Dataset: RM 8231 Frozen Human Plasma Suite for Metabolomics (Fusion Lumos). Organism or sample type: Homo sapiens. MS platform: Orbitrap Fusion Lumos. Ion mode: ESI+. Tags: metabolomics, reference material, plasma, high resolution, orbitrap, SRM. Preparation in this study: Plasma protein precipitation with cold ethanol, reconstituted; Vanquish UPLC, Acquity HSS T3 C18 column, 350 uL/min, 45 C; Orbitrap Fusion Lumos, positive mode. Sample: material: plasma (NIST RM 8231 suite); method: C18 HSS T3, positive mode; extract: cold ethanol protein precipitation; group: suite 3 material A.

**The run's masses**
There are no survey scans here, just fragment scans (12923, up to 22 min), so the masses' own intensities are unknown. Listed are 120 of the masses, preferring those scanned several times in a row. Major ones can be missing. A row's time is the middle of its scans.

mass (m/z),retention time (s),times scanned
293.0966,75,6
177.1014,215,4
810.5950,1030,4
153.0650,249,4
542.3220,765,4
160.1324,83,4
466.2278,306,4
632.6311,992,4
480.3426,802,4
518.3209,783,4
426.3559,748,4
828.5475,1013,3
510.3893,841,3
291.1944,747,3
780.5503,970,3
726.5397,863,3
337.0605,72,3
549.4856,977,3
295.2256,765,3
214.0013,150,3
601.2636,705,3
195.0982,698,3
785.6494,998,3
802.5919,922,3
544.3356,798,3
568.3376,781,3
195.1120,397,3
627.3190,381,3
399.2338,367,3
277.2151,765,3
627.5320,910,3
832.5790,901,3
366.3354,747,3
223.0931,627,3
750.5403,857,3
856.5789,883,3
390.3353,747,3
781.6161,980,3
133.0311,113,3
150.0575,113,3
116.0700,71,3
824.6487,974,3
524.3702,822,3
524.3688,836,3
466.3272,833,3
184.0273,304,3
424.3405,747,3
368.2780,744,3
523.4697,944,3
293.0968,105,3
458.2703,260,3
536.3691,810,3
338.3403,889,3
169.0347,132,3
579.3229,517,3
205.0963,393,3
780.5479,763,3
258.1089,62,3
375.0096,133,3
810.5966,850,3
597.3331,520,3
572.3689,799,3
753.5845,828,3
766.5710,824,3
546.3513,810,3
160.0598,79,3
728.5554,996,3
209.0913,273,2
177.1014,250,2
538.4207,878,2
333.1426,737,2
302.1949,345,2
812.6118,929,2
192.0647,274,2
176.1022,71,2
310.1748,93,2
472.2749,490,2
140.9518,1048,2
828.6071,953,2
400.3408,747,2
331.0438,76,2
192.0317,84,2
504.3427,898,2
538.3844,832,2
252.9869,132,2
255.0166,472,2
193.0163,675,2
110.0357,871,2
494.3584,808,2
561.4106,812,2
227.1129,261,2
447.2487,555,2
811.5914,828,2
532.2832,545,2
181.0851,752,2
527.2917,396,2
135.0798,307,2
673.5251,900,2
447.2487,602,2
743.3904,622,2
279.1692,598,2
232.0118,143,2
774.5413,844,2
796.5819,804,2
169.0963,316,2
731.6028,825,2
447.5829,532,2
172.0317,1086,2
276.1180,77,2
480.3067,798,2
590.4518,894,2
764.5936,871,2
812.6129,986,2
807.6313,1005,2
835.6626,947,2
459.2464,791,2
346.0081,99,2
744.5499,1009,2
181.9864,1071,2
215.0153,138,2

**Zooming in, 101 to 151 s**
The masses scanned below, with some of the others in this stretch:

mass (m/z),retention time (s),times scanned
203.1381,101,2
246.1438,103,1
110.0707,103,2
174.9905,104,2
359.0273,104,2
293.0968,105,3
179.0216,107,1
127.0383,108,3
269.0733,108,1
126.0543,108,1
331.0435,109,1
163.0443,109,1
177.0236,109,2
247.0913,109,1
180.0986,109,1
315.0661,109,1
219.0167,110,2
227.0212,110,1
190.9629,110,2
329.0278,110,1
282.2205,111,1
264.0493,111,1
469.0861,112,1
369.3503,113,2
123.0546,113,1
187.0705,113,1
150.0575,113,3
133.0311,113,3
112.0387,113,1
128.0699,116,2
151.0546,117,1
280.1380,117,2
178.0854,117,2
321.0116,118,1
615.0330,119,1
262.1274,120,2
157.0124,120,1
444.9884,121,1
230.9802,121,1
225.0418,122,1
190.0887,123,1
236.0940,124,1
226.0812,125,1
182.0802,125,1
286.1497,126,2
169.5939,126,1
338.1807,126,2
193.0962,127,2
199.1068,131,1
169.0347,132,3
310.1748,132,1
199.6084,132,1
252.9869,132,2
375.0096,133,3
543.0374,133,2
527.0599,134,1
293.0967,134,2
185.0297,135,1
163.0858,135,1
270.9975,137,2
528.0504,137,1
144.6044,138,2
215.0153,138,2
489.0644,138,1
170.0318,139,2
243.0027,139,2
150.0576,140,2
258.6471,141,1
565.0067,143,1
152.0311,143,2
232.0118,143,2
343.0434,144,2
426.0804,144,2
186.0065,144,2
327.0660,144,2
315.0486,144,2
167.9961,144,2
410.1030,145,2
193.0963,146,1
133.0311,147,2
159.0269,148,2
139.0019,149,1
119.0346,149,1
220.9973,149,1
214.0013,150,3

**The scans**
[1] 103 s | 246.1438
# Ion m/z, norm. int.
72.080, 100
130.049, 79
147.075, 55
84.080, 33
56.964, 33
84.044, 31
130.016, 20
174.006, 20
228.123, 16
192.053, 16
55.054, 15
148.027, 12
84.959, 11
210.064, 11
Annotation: Best ion formula, uncertain: C10H20N3O4+. This spectrum alone may not be enough to confirm it.
Peak assignments:
147.075: C5H11N2O3+ (loss of C5H9NO)
130.049: C5H8NO3+ (loss of C5H12N2O)
84.080: C5H10N+ (loss of C5H10N2O4)
84.044: C4H6NO+ (loss of C6H14N2O3)
72.080: C4H10N+ (loss of C6H10N2O4)
55.054: C4H7+ (loss of C6H13N3O4)

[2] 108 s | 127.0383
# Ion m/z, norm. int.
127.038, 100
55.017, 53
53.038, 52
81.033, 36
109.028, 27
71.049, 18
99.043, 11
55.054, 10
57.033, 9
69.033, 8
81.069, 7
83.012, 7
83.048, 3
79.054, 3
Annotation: Ion formula C6H7O3+; adduct and structure open.
Peak assignments:
127.038: C6H7O3+ (precursor)
109.028: C6H5O2+ (loss of H2O)
99.043: C5H7O2+ (loss of CO)
83.048: C5H7O+ (loss of CO2)
83.012: C4H3O2+ (loss of C2H4O)
81.033: C5H5O+ (loss of CH2O2)
71.049: C4H7O+ (loss of C2O2)
69.033: C4H5O+ (loss of C2H2O2)
57.033: C3H5O+ (loss of C3H2O2)
55.054: C4H7+ (loss of C2O3)
55.017: C3H3O+ (loss of C3H4O2)
53.038: C4H5+ (loss of C2H2O3)

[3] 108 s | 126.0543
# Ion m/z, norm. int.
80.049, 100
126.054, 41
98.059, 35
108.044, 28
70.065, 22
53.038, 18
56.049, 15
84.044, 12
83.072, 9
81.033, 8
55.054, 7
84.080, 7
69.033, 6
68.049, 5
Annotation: Ion formula C6H8NO2+; adduct and structure open.
Peak assignments:
126.054: C6H8NO2+ (precursor)
108.044: C6H6NO+ (loss of H2O)
98.059: C5H8NO+ (loss of CO)
84.044: C4H6NO+ (loss of C2H2O)
81.033: C5H5O+ (loss of CH3NO)
80.049: C5H6N+ (loss of CH2O2)
70.065: C4H8N+ (loss of C2O2)
69.033: C4H5O+ (loss of C2H3NO)
68.049: C4H6N+ (loss of C2H2O2)
56.049: C3H6N+ (loss of C3H2O2)
55.054: C4H7+ (loss of C2HNO2)
53.038: C4H5+ (loss of C2H3NO2)

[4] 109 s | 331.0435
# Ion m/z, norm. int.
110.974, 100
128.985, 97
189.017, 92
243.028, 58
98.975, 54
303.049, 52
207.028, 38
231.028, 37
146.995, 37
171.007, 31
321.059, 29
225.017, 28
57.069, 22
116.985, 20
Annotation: Precursor loses CO to 303.049. Low-mass fragments fit 57.069 C4H9+.

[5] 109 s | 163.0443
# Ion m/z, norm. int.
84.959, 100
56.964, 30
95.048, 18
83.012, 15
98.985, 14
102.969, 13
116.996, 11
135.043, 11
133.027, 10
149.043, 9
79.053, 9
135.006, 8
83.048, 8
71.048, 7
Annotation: Unknown.

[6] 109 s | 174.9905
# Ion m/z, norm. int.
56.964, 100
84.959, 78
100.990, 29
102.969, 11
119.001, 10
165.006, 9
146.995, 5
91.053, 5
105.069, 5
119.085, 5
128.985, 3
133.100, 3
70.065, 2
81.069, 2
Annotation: Probably not a sample metabolite as such: calcium adduct ion, CaC4H7O5+.

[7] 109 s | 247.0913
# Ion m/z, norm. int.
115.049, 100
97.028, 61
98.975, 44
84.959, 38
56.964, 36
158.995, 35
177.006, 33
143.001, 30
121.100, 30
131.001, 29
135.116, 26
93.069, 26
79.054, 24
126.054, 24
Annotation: [M+H]+ of C9H14N2O6, probably 5,6-Dihydrouridine, O=C1CCN(C2OC(CO)C(O)C2O)C(=O)N1.

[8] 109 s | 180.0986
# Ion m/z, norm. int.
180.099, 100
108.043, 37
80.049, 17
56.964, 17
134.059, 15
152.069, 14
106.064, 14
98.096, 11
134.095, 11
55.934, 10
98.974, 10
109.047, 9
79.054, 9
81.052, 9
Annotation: Best ion formula, uncertain: C8H15NNaO2+. This ion alone may not settle the call.

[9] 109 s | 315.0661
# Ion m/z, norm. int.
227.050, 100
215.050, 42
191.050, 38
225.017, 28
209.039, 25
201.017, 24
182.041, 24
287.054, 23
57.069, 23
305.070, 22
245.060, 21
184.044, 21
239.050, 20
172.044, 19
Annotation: Low-mass fragments fit 57.069 C4H9+.

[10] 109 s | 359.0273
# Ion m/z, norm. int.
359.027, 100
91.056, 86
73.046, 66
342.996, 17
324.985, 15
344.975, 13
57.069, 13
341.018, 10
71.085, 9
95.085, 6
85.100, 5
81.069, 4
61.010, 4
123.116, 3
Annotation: Low-mass fragments fit 95.085 C7H11+, 85.100 C6H13+, 71.085 C5H11+, 57.069 C4H9+.

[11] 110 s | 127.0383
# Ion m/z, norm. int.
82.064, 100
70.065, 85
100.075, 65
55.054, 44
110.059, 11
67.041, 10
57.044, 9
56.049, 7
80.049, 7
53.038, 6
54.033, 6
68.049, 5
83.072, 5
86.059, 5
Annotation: Low-mass fragments fit 57.044 C2H5N2+, 55.054 C4H7+, 54.033 C3H4N+, 53.038 C4H5+.

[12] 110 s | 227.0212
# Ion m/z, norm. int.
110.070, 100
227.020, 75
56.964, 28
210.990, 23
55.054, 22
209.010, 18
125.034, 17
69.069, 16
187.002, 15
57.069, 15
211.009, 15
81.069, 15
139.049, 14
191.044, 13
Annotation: Precursor loses H2O to 209.010, HCl to 191.044. Low-mass fragments fit 139.049 C6H7N2O2+, 125.034 C5H5N2O2+, 69.069 C5H9+, 57.069 C4H9+, 55.054 C4H7+.

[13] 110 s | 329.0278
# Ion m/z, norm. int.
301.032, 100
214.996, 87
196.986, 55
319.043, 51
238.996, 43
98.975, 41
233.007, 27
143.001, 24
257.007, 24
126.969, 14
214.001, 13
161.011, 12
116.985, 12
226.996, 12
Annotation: Likely metal adduct ion.

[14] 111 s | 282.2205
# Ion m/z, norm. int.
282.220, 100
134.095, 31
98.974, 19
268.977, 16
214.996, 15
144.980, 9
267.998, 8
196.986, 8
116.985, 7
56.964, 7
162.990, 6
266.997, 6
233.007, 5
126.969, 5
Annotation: Best ion formula, uncertain: C20H28N+.

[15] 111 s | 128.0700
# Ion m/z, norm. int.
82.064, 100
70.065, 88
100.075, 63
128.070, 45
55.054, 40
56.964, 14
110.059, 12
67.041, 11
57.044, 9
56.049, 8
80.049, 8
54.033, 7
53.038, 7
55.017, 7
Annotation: Ion formula C6H10NO2+; adduct and structure open.
Peak assignments:
128.070: C6H10NO2+ (precursor)
110.059: C6H8NO+ (loss of H2O)
100.075: C5H10NO+ (loss of CO)
82.064: C5H8N+ (loss of CH2O2)
80.049: C5H6N+ (loss of CH4O2)
70.065: C4H8N+ (loss of C2H2O2)
56.049: C3H6N+ (loss of C3H4O2)
55.054: C4H7+ (loss of C2H3NO2)
55.017: C3H3O+ (loss of C3H7NO)
54.033: C3H4N+ (loss of C3H6O2)
53.038: C4H5+ (loss of C2H5NO2)

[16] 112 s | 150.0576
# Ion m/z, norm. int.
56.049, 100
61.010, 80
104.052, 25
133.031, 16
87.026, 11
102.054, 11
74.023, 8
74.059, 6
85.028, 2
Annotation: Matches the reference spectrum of Methionine. Formula C5H11NO2S, ion [M+H]+, structure CSCCC(N)C(=O)O.
Peak assignments:
133.031: C5H9O2S+ (loss of NH3)
104.052: C4H10NS+ (loss of CH2O2)
102.054: C4H8NO2+ (loss of CH4S)
87.026: C4H7S+ (loss of CH5NO2)
85.028: C4H5O2+
74.059: C3H8NO+ (loss of C2H4OS)
74.023: C2H4NO2+ (loss of C3H8S)
61.010: C2H5S+ (loss of C3H7NO2)
56.049: C3H6N+ (loss of C2H6O2S)

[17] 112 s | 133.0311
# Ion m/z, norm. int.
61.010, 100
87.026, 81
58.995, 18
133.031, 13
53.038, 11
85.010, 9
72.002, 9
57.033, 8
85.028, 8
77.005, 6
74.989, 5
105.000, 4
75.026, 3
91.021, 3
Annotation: Comes out with scan 16, and the two masses fit one molecule, C5H11NO2S, as [M+H]+ there and [M+H-NH3]+ here. So this ion is probably C5H9O2S+.
Peak assignments:
133.031: C5H9O2S+ (precursor)
87.026: C4H7S+ (loss of CH2O2)
85.028: C4H5O2+ (loss of CH4S)
85.010: C4H5S+ (loss of CH4O2)
77.005: C2H5OS+ (loss of C3H4O)
74.989: C2H3OS+ (loss of C3H6O)
61.010: C2H5S+ (loss of C3H4O2)
58.995: C2H3S+ (loss of C3H6O2)
57.033: C3H5O+ (loss of C2H4OS)
53.038: C4H5+ (loss of CH4O2S)

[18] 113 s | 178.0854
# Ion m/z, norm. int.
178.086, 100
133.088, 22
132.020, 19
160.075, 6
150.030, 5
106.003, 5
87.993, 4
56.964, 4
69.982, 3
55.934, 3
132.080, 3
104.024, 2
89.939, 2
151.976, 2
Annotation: C10H12NO2+; most likely C10H11NO2 as [M+H]+. No structure assigned.
Peak assignments:
178.086: C10H12NO2+ (precursor)
160.075: C10H10NO+ (loss of H2O)
132.080: C9H10N+ (loss of CH2O2)
104.024: C7H4O+•
Ranked candidates for C10H11NO2 [M+H]+:
2-(6,7-dihydro-5H-cyclopenta[b]pyridin-3-yl)acetic acid, O=C(O)Cc1cnc2c(c1)CCC2: 0.24
2-(6-cyclopropyl-3-pyridinyl)acetic acid, O=C(O)Cc1ccc(C2CC2)nc1: 0.06
something else: 0.70

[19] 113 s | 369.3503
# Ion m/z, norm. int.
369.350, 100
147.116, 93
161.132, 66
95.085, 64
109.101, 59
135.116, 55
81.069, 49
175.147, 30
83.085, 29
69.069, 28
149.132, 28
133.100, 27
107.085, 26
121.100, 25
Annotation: Ion formula C27H45+; adduct and structure open. Class: Steroids and steroid derivatives.
Peak assignments:
369.350: C27H45+ (precursor)
175.147: C13H19+ (loss of C14H26)
161.132: C12H17+
149.132: C11H17+
147.116: C11H15+
135.116: C10H15+
133.100: C10H13+
121.100: C9H13+
109.101: C8H13+
107.085: C8H11+
95.085: C7H11+
83.085: C6H11+
81.069: C6H9+
69.069: C5H9+

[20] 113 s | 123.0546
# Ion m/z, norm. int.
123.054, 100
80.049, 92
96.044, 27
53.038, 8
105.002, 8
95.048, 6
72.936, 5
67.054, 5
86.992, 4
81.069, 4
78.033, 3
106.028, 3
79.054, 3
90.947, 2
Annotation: [M+H]+, C6H6N2O, NC(=O)c1cccnc1, Nicotinamide [level 2] Alternative with the same formula: Isonicotinamide (NC(=O)c1ccncc1). (Organoheterocyclic compounds / Pyridines and derivatives).
Peak assignments:
123.054: C6H7N2O+ (precursor)
106.028: C6H4NO+ (loss of NH3)
96.044: C5H6NO+ (loss of HCN)
80.049: C5H6N+ (loss of HNCO)
78.033: C5H4N+ (loss of CH3NO)
53.038: C4H5+ (loss of C2H2N2O)

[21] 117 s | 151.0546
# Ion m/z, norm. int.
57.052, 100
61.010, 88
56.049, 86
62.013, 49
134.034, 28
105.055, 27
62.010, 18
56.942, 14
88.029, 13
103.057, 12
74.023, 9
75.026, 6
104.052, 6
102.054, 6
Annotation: Low-mass fragments fit 74.023 C2H4NO2+, 56.049 C3H6N+.

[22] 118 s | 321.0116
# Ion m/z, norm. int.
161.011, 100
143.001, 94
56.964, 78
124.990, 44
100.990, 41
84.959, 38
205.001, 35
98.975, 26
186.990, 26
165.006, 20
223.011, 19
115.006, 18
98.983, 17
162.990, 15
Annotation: Probably not a sample metabolite as such: calcium adduct ion, CaC9H13O10+.

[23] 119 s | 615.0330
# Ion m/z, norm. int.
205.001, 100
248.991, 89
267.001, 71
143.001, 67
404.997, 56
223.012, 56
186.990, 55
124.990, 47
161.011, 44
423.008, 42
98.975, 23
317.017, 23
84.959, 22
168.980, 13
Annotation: Tentative formulas, best first: C16H25O21P2+, score 0.46.

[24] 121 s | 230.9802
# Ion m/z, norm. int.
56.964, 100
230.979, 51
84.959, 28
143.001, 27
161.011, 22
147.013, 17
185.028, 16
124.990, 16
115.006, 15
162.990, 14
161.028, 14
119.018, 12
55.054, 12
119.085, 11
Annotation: Unknown.

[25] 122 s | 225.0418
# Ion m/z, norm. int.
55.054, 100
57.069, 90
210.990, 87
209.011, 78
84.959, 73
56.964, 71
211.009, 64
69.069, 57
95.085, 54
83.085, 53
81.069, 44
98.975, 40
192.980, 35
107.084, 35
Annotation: Low-mass fragments fit 83.085 C6H11+, 81.069 C6H9+, 69.069 C5H9+, 57.069 C4H9+, 55.054 C4H7+.

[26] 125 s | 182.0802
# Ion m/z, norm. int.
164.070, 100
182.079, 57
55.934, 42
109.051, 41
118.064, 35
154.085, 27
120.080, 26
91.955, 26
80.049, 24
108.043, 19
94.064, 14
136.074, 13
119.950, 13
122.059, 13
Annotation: C9H12NO3+; most likely C9H11NO3 as [M+H]+. No structure assigned.
Peak assignments:
182.079: C9H12NO3+ (precursor)
164.070: C9H10NO2+ (loss of H2O)
154.085: C8H12NO2+ (loss of CO)
136.074: C8H10NO+ (loss of CH2O2)
122.059: C7H8NO+ (loss of C2H4O2)
120.080: C8H10N+ (loss of CH2O3)
118.064: C8H8N+ (loss of CH2O2 + H2O)
109.051: C6H7NO+•
108.043: C6H6NO+ (loss of C3H6O2)
94.064: C6H8N+ (loss of C3H4O3)
80.049: C5H6N+ (loss of C4H6O3)

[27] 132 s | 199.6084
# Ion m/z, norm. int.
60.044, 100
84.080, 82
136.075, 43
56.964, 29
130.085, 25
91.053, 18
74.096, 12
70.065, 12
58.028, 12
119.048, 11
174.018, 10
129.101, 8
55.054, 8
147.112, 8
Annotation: Unassigned.

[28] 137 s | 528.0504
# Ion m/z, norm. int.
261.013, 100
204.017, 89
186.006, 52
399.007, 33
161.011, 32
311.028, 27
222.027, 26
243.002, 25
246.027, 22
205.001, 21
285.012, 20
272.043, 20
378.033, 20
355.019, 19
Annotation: Precursor loses C5H7NO3 to 399.007.

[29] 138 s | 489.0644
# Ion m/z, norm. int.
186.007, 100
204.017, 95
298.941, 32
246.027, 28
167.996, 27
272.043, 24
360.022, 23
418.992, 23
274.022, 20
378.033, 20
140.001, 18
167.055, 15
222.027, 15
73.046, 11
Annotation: Precursor loses C5H7NO3 to 360.022. Low-mass fragments fit 167.055 C6H7N4O2+.

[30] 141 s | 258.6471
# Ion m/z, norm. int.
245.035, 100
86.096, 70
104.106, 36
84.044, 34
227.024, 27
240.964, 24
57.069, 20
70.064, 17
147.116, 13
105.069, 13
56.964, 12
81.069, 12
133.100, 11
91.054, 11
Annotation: Low-mass fragments fit 57.069 C4H9+.

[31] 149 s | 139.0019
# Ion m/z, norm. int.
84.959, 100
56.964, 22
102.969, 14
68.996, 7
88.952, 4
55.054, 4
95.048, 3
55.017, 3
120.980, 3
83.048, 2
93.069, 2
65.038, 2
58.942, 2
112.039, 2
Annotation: Best ion formula, uncertain: C6H3O4+. Some main peaks are unassigned, so the spectrum may be mixed.

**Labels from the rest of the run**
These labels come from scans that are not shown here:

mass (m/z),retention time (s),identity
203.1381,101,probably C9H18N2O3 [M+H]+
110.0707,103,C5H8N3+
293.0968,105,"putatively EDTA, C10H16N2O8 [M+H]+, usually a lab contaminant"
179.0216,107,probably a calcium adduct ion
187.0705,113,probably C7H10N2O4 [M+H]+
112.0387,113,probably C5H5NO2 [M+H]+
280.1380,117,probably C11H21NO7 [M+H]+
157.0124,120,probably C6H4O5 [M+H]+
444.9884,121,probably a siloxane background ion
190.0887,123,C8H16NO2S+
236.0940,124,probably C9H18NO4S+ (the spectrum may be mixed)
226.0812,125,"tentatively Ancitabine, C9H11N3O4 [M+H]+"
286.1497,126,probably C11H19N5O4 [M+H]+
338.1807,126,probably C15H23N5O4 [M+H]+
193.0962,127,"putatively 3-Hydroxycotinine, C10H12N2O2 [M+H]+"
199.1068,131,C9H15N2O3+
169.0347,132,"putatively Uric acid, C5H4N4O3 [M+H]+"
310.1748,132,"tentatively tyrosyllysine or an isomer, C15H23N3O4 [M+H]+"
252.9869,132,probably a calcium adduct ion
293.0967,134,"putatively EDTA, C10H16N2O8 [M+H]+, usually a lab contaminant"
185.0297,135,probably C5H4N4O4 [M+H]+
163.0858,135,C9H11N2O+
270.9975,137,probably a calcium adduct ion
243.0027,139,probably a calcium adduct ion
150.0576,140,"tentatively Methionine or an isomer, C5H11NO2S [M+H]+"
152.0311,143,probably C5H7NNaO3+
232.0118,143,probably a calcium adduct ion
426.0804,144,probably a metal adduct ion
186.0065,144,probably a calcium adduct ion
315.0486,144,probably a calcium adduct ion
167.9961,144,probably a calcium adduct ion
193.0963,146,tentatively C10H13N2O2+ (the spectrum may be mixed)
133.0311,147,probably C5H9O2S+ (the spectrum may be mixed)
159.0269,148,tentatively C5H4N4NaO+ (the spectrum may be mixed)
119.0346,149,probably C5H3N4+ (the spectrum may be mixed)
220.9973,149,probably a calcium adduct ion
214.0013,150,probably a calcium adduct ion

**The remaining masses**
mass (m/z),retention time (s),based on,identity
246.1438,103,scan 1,tentatively C10H20N3O4+
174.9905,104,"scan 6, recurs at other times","probably a calcium adduct ion (perhaps background, or a peak's tail)"
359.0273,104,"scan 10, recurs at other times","unlabelled (perhaps background, or a peak's tail)"
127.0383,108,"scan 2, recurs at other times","C6H7O3+ (perhaps background, or a peak's tail)"
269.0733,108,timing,"probably [M+Na]+ of the molecule that gives 247.0913 (likely 5,6-Dihydrouridine)"
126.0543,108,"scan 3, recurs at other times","C6H8NO2+ (perhaps background, or a peak's tail)"
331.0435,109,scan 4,unlabelled
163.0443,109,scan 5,unlabelled
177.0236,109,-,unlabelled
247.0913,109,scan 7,"likely 5,6-Dihydrouridine, C9H14N2O6 [M+H]+"
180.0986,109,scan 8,tentatively C8H15NNaO2+
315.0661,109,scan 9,unlabelled
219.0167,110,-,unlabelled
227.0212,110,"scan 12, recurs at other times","unlabelled (perhaps background, or a peak's tail)"
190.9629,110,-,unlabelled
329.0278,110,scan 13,probably a metal adduct ion
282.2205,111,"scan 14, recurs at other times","tentatively C20H28N+ (perhaps background, or a peak's tail)"
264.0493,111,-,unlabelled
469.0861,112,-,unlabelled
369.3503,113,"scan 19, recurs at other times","C27H45+ (perhaps background, or a peak's tail)"
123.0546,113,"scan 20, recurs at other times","putatively Nicotinamide or an isomer, C6H6N2O [M+H]+ (perhaps background, or a peak's tail)"
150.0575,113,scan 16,"putatively Methionine, C5H11NO2S [M+H]+"
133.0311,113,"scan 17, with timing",probably [M+H-NH3]+ of the molecule that gives 150.0575 (putatively Methionine)
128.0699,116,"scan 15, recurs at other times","C6H10NO2+ (perhaps background, or a peak's tail)"
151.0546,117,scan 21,unlabelled
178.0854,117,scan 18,probably C10H11NO2 [M+H]+
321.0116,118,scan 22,probably a calcium adduct ion
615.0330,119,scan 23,unlabelled
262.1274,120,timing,probably [M+H-H2O]+ of the molecule that gives 280.1380 (C11H21NO7)
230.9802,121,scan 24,unlabelled
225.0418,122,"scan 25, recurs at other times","unlabelled (perhaps background, or a peak's tail)"
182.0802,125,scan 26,probably C9H11NO3 [M+H]+
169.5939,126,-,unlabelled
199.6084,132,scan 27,unlabelled
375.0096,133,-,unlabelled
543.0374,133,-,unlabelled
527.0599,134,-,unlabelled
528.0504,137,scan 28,unlabelled
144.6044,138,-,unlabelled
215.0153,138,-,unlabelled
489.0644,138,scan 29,unlabelled
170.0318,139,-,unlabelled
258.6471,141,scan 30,unlabelled
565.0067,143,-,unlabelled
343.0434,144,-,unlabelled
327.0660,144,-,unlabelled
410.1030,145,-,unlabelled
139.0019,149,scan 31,tentatively C6H3O4+ (the spectrum may be mixed)

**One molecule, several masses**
- At 109 s, 2 masses probably come from one molecule, likely 5,6-Dihydrouridine (C9H14N2O6): 247.0913 [M+H]+ and 269.0733 [M+Na]+.
- At 113 s, 2 masses probably come from one molecule, putatively Methionine (C5H11NO2S): 150.0575 [M+H]+ and 133.0311 [M+H-NH3]+.
- At 117 s, 2 masses probably come from one molecule, C11H21NO7: 280.1380 [M+H]+ and 262.1274 [M+H-H2O]+.